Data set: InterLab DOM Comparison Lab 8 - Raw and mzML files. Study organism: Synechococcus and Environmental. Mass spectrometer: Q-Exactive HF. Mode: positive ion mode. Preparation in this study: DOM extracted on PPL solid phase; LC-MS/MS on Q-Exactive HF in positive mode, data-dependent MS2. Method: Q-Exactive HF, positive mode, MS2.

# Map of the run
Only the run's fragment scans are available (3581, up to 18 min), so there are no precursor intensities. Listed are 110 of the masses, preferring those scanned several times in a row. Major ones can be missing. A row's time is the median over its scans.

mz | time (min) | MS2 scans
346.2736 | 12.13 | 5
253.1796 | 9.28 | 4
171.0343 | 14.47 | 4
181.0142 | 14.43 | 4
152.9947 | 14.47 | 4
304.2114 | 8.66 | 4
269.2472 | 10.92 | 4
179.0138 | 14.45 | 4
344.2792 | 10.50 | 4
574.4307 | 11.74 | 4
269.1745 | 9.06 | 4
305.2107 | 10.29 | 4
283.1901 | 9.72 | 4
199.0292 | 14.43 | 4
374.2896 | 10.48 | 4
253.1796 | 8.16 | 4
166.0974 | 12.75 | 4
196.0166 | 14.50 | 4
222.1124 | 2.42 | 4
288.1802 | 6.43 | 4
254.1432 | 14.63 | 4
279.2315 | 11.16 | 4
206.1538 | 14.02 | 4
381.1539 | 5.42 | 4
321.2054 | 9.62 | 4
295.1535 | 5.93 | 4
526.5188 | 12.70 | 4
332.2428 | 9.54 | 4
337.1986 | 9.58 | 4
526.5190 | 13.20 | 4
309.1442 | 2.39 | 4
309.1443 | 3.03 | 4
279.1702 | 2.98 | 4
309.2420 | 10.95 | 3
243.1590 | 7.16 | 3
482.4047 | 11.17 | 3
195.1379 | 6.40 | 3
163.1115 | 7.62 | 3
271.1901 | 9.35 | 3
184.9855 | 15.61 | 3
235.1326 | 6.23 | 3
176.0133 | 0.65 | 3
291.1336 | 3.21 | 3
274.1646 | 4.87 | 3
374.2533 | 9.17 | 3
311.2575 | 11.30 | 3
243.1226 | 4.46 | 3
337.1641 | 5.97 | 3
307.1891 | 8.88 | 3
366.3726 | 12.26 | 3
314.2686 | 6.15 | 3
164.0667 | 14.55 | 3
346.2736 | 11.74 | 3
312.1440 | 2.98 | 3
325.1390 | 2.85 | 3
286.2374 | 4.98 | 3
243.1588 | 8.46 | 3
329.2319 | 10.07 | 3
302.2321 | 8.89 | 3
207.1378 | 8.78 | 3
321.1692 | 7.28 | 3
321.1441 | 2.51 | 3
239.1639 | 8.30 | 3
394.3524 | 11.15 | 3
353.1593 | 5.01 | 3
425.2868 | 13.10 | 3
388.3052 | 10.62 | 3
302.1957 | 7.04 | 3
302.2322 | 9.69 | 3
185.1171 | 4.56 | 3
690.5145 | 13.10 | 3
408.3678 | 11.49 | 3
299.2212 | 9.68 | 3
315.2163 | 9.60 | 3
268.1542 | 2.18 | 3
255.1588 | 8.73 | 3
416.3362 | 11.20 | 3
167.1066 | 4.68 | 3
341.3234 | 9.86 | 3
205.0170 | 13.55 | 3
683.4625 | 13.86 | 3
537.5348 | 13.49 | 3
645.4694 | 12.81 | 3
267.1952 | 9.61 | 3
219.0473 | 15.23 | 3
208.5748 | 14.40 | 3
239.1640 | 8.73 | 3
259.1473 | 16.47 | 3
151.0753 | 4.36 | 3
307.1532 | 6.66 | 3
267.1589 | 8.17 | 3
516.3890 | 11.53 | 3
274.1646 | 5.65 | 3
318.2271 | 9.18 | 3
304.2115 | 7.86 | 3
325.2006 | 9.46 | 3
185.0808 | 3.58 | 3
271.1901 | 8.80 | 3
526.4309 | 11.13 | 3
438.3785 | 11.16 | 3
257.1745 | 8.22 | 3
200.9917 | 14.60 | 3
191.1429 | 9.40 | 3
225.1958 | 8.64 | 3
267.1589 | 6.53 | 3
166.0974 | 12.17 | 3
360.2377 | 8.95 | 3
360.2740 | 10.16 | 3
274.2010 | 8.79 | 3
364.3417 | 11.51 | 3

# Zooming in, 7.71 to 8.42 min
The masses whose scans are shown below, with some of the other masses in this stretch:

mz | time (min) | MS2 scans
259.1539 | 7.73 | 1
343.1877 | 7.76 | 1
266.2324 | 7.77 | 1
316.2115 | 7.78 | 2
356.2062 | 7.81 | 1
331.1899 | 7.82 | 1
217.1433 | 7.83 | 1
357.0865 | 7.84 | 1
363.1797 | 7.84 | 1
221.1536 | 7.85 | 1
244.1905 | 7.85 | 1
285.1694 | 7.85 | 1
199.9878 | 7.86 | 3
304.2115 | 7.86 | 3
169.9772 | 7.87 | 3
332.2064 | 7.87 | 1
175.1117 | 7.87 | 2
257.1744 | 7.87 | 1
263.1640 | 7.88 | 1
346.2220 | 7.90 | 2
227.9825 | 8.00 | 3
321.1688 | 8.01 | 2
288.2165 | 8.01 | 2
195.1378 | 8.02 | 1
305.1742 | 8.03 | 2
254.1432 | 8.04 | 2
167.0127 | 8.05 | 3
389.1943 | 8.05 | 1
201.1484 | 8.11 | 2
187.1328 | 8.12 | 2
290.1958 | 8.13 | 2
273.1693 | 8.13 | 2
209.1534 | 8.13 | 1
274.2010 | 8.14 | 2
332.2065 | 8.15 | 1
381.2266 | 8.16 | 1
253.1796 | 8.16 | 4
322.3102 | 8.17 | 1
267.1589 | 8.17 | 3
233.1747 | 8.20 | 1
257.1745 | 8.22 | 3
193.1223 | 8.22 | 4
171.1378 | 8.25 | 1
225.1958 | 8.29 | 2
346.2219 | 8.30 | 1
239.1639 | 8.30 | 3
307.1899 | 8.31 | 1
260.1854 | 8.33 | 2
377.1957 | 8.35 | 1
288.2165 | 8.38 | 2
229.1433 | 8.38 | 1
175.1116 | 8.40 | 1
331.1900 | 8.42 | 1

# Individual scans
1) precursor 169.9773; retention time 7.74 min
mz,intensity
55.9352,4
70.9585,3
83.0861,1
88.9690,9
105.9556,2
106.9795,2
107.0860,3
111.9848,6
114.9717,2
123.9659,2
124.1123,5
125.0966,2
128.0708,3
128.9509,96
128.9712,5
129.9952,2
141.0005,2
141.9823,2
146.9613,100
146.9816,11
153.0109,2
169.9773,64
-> Reads as inorganic or metal-containing ion. (p = 0.80)

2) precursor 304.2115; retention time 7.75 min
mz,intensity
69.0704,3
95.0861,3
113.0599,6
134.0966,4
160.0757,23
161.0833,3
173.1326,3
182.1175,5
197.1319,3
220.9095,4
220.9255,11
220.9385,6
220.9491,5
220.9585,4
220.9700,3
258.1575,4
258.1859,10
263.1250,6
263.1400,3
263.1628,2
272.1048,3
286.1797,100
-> Ion formula C15H30NO5+; adduct and structure open. This scan alone may not settle the call.

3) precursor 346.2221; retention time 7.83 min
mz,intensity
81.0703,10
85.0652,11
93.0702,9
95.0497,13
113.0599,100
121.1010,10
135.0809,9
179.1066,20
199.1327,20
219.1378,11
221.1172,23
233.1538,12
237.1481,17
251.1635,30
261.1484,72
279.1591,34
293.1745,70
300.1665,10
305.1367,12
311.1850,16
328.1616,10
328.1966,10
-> Ion C17H32NO6+, likely [M+NH4]+ of C17H28O6; structure open. (p = 0.90).
Assigned peaks:
- 81.0703 C6H9+
- 85.0652 C5H9O+
- 93.0702 C7H9+
- 95.0497 C6H7O+
- 113.0599 C6H9O2+
- 121.1010 C9H13+
- 135.0809 C9H11O+
- 179.1066 C11H15O2+
- 199.1327 C11H19O3+ (C6H13NO3 lost)
- 219.1378 C14H19O2+
- 233.1538 C15H21O2+
- 237.1481 C14H21O3+
- 261.1484 C16H21O3+
- 279.1591 C16H23O4+
- 293.1745 C17H25O4+ (2 H2O + NH3 lost)
- 311.1850 C17H27O5+ (H2O + NH3 lost)

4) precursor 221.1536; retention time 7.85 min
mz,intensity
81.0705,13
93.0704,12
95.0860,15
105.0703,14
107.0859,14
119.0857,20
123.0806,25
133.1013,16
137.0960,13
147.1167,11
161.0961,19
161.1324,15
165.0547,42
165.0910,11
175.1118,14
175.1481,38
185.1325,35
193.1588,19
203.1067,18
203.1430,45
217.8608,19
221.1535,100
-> Ion formula C14H21O2+; adduct and structure open. (p = 1.00).
Assigned peaks:
- 81.0705 C6H9+ (C8H12O2 lost)
- 93.0704 C7H9+ (C7H12O2 lost)
- 95.0860 C7H11+ (C7H10O2 lost)
- 105.0703 C8H9+ (C6H12O2 lost)
- 107.0859 C8H11+ (C6H10O2 lost)
- 119.0857 C9H11+ (C5H10O2 lost)
- 123.0806 C8H11O+ (C6H10O lost)
- 133.1013 C10H13+ (C4H8O2 lost)
- 137.0960 C9H13O+ (C5H8O lost)
- 147.1167 C11H15+ (C3H6O2 lost)
- 161.0961 C11H13O+ (C3H8O lost)
- 161.1324 C12H17+ (C2H4O2 lost)
- 165.0910 C10H13O2+ (C4H8 lost)
- 175.1118 C12H15O+ (C2H6O lost)
- 175.1481 C13H19+ (CH2O2 lost)
- 185.1325 C14H17+ (2 H2O lost)
- 193.1588 C13H21O+ (CO lost)
- 203.1430 C14H19O+ (H2O lost)
- 221.1535 precursor

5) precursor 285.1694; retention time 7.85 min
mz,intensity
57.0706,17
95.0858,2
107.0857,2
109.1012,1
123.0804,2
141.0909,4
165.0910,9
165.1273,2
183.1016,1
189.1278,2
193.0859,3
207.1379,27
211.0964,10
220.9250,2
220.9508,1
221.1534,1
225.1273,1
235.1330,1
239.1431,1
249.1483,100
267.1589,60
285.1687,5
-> Ion C15H25O5+, likely [M+H]+ of C15H24O5; structure open. (p = 0.95).
Assigned peaks:
- 57.0706 C4H9+
- 141.0909 C8H13O2+ (C7H12O3 lost)
- 165.0910 C10H13O2+ (C5H12O3 lost)
- 207.1379 C13H19O2+ (C2H6O3 lost)
- 211.0964 C11H15O4+ (C4H10O lost)
- 249.1483 C15H21O3+ (2 H2O lost)
- 267.1589 C15H23O4+ (H2O lost)
- 285.1687 precursor
Possible structures for C15H24O5 [M+H]+ (probability):
- Dihydroartemisinin, CC1CCC2C(C)C(O)OC3OC4(C)CCC1C32OO4, p=15%
- CC(C)(C)C1(O)CC2OCCC23COC2OCC(O)C231, p=3%
- other, p=82%

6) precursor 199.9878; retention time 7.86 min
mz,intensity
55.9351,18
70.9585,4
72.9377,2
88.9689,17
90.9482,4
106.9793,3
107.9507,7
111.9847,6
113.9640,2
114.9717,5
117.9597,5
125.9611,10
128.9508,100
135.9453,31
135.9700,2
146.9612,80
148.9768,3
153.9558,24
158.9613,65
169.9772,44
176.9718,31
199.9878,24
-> Reads as inorganic or metal-containing ion. (p = 0.80)

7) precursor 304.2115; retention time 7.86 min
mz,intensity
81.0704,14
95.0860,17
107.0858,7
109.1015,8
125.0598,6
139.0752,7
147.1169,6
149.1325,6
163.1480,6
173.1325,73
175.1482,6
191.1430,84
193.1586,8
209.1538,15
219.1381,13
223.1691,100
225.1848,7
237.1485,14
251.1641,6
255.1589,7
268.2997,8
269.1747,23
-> Ion formula C15H30NO5+; adduct and structure open. (p = 1.00).
Assigned peaks:
- 81.0704 C6H9+
- 95.0860 C7H11+
- 107.0858 C8H11+
- 109.1015 C8H13+ (C7H17NO5 lost)
- 125.0598 C7H9O2+
- 139.0752 C8H11O2+
- 147.1169 C11H15+
- 149.1325 C11H17+
- 163.1480 C12H19+
- 173.1325 C13H17+
- 175.1482 C13H19+
- 191.1430 C13H19O+
- 193.1586 C13H21O+
- 209.1538 C13H21O2+
- 219.1381 C14H19O2+
- 223.1691 C14H23O2+
- 225.1848 C14H25O2+ (CH5NO3 lost)
- 237.1485 C14H21O3+
- 251.1641 C15H23O3+ (2 H2O + NH3 lost)
- 255.1589 C14H23O4+
- 269.1747 C15H25O4+ (H2O + NH3 lost)

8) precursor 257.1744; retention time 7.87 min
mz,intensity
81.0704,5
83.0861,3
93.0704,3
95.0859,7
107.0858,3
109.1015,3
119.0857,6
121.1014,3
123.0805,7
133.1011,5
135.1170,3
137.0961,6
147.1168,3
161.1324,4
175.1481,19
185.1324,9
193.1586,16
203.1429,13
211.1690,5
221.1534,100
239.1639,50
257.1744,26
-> Ion C14H25O4+, likely [M+H]+ of C14H24O4; structure open. (p = 0.91).
Assigned peaks:
- 81.0704 C6H9+ (C8H16O4 lost)
- 95.0859 C7H11+ (C7H14O4 lost)
- 119.0857 C9H11+
- 123.0805 C8H11O+ (C6H14O3 lost)
- 133.1011 C10H13+
- 137.0961 C9H13O+ (C5H12O3 lost)
- 161.1324 C12H17+
- 175.1481 C13H19+
- 185.1324 C14H17+
- 193.1586 C13H21O+ (CH2O2 + H2O lost)
- 203.1429 C14H19O+ (3 H2O lost)
- 211.1690 C13H23O2+ (CH2O2 lost)
- 221.1534 C14H21O2+ (2 H2O lost)
- 239.1639 C14H23O3+ (H2O lost)
- 257.1744 precursor

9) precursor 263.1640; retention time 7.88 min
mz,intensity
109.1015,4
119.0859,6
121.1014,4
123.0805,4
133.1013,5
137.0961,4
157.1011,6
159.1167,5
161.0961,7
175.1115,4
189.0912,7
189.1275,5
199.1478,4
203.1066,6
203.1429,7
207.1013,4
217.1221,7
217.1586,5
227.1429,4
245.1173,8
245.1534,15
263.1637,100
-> Ion formula C16H23O3+; adduct and structure open. (p = 1.00).
Assigned peaks:
- 109.1015 C8H13+ (C8H10O3 lost)
- 119.0859 C9H11+ (C7H12O3 lost)
- 121.1014 C9H13+ (C7H10O3 lost)
- 123.0805 C8H11O+ (C8H12O2 lost)
- 133.1013 C10H13+ (C6H10O3 lost)
- 137.0961 C9H13O+ (C7H10O2 lost)
- 157.1011 C12H13+ (C4H10O3 lost)
- 159.1167 C12H15+ (C4H8O3 lost)
- 161.0961 C11H13O+ (C5H10O2 lost)
- 175.1115 C12H15O+ (C4H8O2 lost)
- 189.0912 C12H13O2+ (C4H10O lost)
- 189.1275 C13H17O+ (C3H6O2 lost)
- 199.1478 C15H19+ (CH2O2 + H2O lost)
- 203.1066 C13H15O2+ (C3H8O lost)
- 203.1429 C14H19O+ (C2H4O2 lost)
- 207.1013 C12H15O3+ (C4H8 lost)
- 217.1221 C14H17O2+ (C2H6O lost)
- 217.1586 C15H21O+ (CH2O2 lost)
- 227.1429 C16H19O+ (2 H2O lost)
- 245.1534 C16H21O2+ (H2O lost)
- 263.1637 precursor

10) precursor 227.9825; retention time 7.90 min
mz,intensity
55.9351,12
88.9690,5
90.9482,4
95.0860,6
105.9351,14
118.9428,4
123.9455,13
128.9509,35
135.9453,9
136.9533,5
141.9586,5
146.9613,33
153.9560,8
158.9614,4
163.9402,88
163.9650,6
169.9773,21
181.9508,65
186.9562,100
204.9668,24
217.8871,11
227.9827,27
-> Reads as inorganic or metal-containing ion. (p = 0.80)

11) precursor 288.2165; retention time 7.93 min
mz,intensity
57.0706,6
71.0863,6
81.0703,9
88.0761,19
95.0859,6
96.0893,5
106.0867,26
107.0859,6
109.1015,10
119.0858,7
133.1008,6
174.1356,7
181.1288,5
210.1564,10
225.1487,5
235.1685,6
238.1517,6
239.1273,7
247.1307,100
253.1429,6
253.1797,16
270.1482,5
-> Tentative composition C15H30NO4+.

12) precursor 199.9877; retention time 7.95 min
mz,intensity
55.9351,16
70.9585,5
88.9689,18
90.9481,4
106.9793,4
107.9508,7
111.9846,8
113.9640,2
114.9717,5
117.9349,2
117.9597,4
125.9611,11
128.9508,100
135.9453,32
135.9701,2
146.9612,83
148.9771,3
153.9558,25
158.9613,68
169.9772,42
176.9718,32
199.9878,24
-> Reads as inorganic or metal-containing ion. (p = 0.80)

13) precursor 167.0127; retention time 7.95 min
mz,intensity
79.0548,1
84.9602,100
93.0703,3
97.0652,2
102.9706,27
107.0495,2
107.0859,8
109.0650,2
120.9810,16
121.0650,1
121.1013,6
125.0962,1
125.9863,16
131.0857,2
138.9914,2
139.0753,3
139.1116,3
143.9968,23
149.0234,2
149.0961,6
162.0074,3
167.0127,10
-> Reads as inorganic or metal-containing ion. (p = 0.80)

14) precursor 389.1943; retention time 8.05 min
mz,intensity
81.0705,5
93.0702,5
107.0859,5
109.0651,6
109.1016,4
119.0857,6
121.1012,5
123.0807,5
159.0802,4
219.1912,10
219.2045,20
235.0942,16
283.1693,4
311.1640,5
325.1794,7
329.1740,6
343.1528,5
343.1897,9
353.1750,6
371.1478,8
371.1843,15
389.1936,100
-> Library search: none. No formula scored well. Mass differences fit H2O to 371.1843, CH2O2 to 343.1897, C2H4O2 to 329.1740, CH2O2 + H2O to 325.1794. Small ions: 159.0802 C11H11O+, 123.0807 C8H11O+, 121.1012 C9H13+, 119.0857 C9H11+, 109.1016 C8H13+, 109.0651 C7H9O+, 107.0859 C8H11+, 93.0702 C7H9+, 81.0705 C6H9+.

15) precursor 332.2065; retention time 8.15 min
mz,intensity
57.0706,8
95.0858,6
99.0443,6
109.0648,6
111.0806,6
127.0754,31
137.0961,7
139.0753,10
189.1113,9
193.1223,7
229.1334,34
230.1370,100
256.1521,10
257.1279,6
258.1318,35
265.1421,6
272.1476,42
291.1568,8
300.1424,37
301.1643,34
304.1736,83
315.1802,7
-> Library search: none. No formula scored well. Mass differences fit CH5N to 301.1643. Small ions: 137.0961 C9H13O+, 127.0754 C7H11O2+, 111.0806 C7H11O+, 109.0648 C7H9O+, 99.0443 C5H7O2+, 95.0858 C7H11+.

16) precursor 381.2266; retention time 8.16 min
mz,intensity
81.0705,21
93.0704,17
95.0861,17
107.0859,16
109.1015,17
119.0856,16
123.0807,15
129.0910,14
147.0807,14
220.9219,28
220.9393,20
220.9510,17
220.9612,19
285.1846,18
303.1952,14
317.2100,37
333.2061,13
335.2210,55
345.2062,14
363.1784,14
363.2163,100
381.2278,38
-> Ion C21H33O6+, likely [M+H]+ of C21H32O6; structure open. (p = 0.72).
Assigned peaks:
- 81.0705 C6H9+
- 93.0704 C7H9+
- 95.0861 C7H11+
- 107.0859 C8H11+
- 109.1015 C8H13+
- 119.0856 C9H11+
- 123.0807 C8H11O+
- 129.0910 C7H13O2+
- 147.0807 C10H11O+
- 285.1846 C19H25O2+
- 303.1952 C19H27O3+ (C2H6O3 lost)
- 333.2061 C20H29O4+ (CH4O2 lost)
- 345.2062 C21H29O4+ (2 H2O lost)
- 363.2163 C21H31O5+ (H2O lost)
- 381.2278 precursor

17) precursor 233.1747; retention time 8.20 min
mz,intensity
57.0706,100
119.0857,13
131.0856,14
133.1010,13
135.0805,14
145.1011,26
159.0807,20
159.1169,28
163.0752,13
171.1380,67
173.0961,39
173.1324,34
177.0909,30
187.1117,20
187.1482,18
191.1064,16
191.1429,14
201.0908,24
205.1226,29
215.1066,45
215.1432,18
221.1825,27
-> Ion C12H25O4+, likely [M+H]+ of C12H24O4; structure open.

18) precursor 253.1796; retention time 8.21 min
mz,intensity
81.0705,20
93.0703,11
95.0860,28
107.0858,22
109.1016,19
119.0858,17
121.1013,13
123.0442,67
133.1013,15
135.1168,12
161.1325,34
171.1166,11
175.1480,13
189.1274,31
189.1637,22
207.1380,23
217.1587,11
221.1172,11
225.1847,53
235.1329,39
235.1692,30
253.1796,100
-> Ion C15H25O3+, likely [M+H]+ of C15H24O3; structure open. (p = 0.82).
Assigned peaks:
- 81.0705 C6H9+ (C9H16O3 lost)
- 93.0703 C7H9+ (C8H16O3 lost)
- 95.0860 C7H11+ (C8H14O3 lost)
- 107.0858 C8H11+ (C7H14O3 lost)
- 109.1016 C8H13+ (C7H12O3 lost)
- 119.0858 C9H11+ (C6H14O3 lost)
- 121.1013 C9H13+ (C6H12O3 lost)
- 123.0442 C7H7O2+ (C8H18O lost)
- 133.1013 C10H13+ (C5H12O3 lost)
- 135.1168 C10H15+ (C5H10O3 lost)
- 161.1325 C12H17+ (C3H8O3 lost)
- 171.1166 C13H15+
- 175.1480 C13H19+ (C2H6O3 lost)
- 189.1274 C13H17O+
- 189.1637 C14H21+ (CH2O2 + H2O lost)
- 207.1380 C13H19O2+ (C2H6O lost)
- 217.1587 C15H21O+ (2 H2O lost)
- 225.1847 C14H25O2+ (CO lost)
- 235.1692 C15H23O2+ (H2O lost)
- 253.1796 precursor

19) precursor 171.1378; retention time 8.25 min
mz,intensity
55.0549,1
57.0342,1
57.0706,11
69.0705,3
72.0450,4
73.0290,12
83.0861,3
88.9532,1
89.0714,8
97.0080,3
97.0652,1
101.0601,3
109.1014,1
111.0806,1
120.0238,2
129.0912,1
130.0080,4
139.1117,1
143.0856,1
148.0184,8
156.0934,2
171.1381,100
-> Ion C10H19O2+, likely [M+H]+ of C10H18O2; structure open. (p = 0.81).
Assigned peaks:
- 55.0549 C4H7+ (C6H12O2 lost)
- 57.0342 C3H5O+ (C7H14O lost)
- 57.0706 C4H9+ (C6H10O2 lost)
- 69.0705 C5H9+ (C5H10O2 lost)
- 73.0290 C3H5O2+ (C7H14 lost)
- 83.0861 C6H11+ (C4H8O2 lost)
- 97.0652 C6H9O+ (C4H10O lost)
- 101.0601 C5H9O2+ (C5H10 lost)
- 109.1014 C8H13+ (C2H6O2 lost)
- 111.0806 C7H11O+ (C3H8O lost)
- 129.0912 C7H13O2+ (C3H6 lost)
- 139.1117 C9H15O+ (CH4O lost)
- 171.1381 precursor

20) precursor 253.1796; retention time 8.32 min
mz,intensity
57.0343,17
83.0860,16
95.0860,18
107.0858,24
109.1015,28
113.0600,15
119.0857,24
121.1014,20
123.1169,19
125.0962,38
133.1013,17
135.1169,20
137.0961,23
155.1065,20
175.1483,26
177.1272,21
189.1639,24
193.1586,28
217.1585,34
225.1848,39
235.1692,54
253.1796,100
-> Ion formula C15H25O3+; adduct and structure open. (p = 1.00).
Assigned peaks:
- 57.0343 C3H5O+ (C12H20O2 lost)
- 83.0860 C6H11+ (C9H14O3 lost)
- 95.0860 C7H11+ (C8H14O3 lost)
- 107.0858 C8H11+ (C7H14O3 lost)
- 109.1015 C8H13+ (C7H12O3 lost)
- 113.0600 C6H9O2+ (C9H16O lost)
- 119.0857 C9H11+ (C6H14O3 lost)
- 121.1014 C9H13+ (C6H12O3 lost)
- 123.1169 C9H15+ (C6H10O3 lost)
- 125.0962 C8H13O+ (C7H12O2 lost)
- 133.1013 C10H13+ (C5H12O3 lost)
- 135.1169 C10H15+ (C5H10O3 lost)
- 137.0961 C9H13O+ (C6H12O2 lost)
- 155.1065 C9H15O2+ (C6H10O lost)
- 175.1483 C13H19+ (C2H6O3 lost)
- 177.1272 C12H17O+ (C3H8O2 lost)
- 189.1639 C14H21+ (CH2O2 + H2O lost)
- 193.1586 C13H21O+ (C2H4O2 lost)
- 217.1585 C15H21O+ (2 H2O lost)
- 225.1848 C14H25O2+ (CO lost)
- 235.1692 C15H23O2+ (H2O lost)
- 253.1796 precursor

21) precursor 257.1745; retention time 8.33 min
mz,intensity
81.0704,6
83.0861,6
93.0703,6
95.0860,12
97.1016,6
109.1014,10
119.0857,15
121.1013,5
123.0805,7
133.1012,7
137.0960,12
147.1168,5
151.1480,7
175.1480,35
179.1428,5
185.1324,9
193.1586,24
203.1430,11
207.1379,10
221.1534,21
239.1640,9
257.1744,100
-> Ion C14H25O4+, likely [M+H]+ of C14H24O4; structure open. (p = 0.96).
Assigned peaks:
- 81.0704 C6H9+ (C8H16O4 lost)
- 83.0861 C6H11+ (C8H14O4 lost)
- 93.0703 C7H9+ (C7H16O4 lost)
- 95.0860 C7H11+ (C7H14O4 lost)
- 97.1016 C7H13+ (C7H12O4 lost)
- 109.1014 C8H13+ (C6H12O4 lost)
- 119.0857 C9H11+
- 121.1013 C9H13+ (C5H12O4 lost)
- 123.0805 C8H11O+ (C6H14O3 lost)
- 133.1012 C10H13+
- 137.0960 C9H13O+ (C5H12O3 lost)
- 147.1168 C11H15+
- 151.1480 C11H19+ (C3H6O4 lost)
- 175.1480 C13H19+
- 179.1428 C12H19O+ (C2H6O3 lost)
- 185.1324 C14H17+
- 193.1586 C13H21O+ (CH2O2 + H2O lost)
- 203.1430 C14H19O+ (3 H2O lost)
- 207.1379 C13H19O2+
- 221.1534 C14H21O2+ (2 H2O lost)
- 239.1640 C14H23O3+ (H2O lost)
- 257.1744 precursor

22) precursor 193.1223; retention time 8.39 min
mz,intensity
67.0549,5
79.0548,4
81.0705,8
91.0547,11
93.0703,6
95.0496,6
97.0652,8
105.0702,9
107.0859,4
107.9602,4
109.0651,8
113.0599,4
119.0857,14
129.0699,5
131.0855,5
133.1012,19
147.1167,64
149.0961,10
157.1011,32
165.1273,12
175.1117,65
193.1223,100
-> Ion formula C12H17O2+; adduct and structure open. (p = 1.00).
Assigned peaks:
- 67.0549 C5H7+ (C7H10O2 lost)
- 79.0548 C6H7+ (C6H10O2 lost)
- 81.0705 C6H9+ (C6H8O2 lost)
- 91.0547 C7H7+ (C5H10O2 lost)
- 93.0703 C7H9+ (C5H8O2 lost)
- 95.0496 C6H7O+ (C6H10O lost)
- 97.0652 C6H9O+ (C6H8O lost)
- 105.0702 C8H9+ (C4H8O2 lost)
- 107.0859 C8H11+ (C4H6O2 lost)
- 109.0651 C7H9O+ (C5H8O lost)
- 113.0599 C6H9O2+ (C6H8 lost)
- 119.0857 C9H11+ (C3H6O2 lost)
- 129.0699 C10H9+
- 131.0855 C10H11+ (C2H6O2 lost)
- 133.1012 C10H13+ (C2H4O2 lost)
- 147.1167 C11H15+ (CH2O2 lost)
- 149.0961 C10H13O+ (C2H4O lost)
- 157.1011 C12H13+ (2 H2O lost)
- 165.1273 C11H17O+ (CO lost)
- 175.1117 C12H15O+ (H2O lost)
- 193.1223 precursor

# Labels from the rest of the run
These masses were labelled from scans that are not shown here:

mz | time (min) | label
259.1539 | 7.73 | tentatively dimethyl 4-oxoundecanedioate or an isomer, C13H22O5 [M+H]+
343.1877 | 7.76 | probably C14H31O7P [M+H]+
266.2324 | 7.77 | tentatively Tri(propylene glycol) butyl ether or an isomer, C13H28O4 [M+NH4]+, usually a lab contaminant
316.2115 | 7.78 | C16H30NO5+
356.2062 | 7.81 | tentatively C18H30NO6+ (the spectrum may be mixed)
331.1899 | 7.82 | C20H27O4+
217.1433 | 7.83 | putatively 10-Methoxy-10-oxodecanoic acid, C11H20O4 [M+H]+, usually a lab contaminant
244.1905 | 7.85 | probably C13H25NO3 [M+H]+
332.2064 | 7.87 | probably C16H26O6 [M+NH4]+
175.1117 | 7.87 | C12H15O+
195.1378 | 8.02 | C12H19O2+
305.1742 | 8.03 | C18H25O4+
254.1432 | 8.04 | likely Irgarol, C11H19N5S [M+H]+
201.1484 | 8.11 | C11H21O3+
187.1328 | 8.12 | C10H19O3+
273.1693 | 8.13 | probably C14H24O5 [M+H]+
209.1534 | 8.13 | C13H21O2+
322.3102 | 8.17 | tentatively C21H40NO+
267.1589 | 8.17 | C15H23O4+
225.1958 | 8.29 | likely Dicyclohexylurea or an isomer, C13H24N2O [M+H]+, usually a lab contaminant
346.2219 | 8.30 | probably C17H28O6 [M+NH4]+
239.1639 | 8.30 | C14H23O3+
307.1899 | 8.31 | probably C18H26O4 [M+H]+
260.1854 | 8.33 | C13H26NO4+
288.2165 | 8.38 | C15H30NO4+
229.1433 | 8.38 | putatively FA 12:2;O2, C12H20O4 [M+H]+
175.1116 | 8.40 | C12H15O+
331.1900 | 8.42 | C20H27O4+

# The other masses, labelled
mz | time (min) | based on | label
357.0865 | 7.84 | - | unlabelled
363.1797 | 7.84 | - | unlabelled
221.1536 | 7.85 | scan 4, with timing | probably [M+H-2H2O]+ of the molecule that gives 257.1744 (C14H24O4)
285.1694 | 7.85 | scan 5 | probably C15H24O5 [M+H]+
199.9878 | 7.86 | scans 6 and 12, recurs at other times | probably an inorganic or metal-containing ion (perhaps background, or a peak's tail)
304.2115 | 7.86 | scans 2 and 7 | probably C15H30NO5+
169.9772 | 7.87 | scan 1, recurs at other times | probably an inorganic or metal-containing ion (perhaps background, or a peak's tail)
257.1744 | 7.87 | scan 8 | probably C14H24O4 [M+H]+
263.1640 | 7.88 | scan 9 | C16H23O3+
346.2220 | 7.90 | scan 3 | probably C17H28O6 [M+NH4]+
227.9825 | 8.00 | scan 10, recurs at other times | probably an inorganic or metal-containing ion (perhaps background, or a peak's tail)
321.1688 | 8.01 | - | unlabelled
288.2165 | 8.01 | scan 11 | tentatively C15H30NO4+
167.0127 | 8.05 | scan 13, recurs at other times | probably an inorganic or metal-containing ion (perhaps background, or a peak's tail)
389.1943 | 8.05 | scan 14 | unlabelled
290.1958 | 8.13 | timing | probably [M+NH4]+ of the molecule that gives 273.1693 (C14H24O5)
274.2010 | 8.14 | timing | probably [M+NH4]+ of the molecule that gives 257.1745 (C14H24O4)
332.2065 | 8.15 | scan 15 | unlabelled
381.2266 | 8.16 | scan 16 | probably C21H32O6 [M+H]+
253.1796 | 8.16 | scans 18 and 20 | probably C15H24O3 [M+H]+
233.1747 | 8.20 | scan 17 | probably C12H24O4 [M+H]+
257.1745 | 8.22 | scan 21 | probably C14H24O4 [M+H]+
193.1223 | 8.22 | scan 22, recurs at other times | C12H17O2+ (perhaps background, or a peak's tail)
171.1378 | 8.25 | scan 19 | probably C10H18O2 [M+H]+
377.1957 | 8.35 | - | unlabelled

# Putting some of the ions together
- At 7.87 min, 2 masses probably come from one molecule, C14H24O4: 257.1744 [M+H]+ and 221.1536 [M+H-2H2O]+.
- At 8.13 min, 2 masses probably come from one molecule, C14H24O5: 273.1693 [M+H]+ and 290.1958 [M+NH4]+.
- At 8.22 min, 2 masses probably come from one molecule, C14H24O4: 257.1745 [M+H]+ and 274.2010 [M+NH4]+.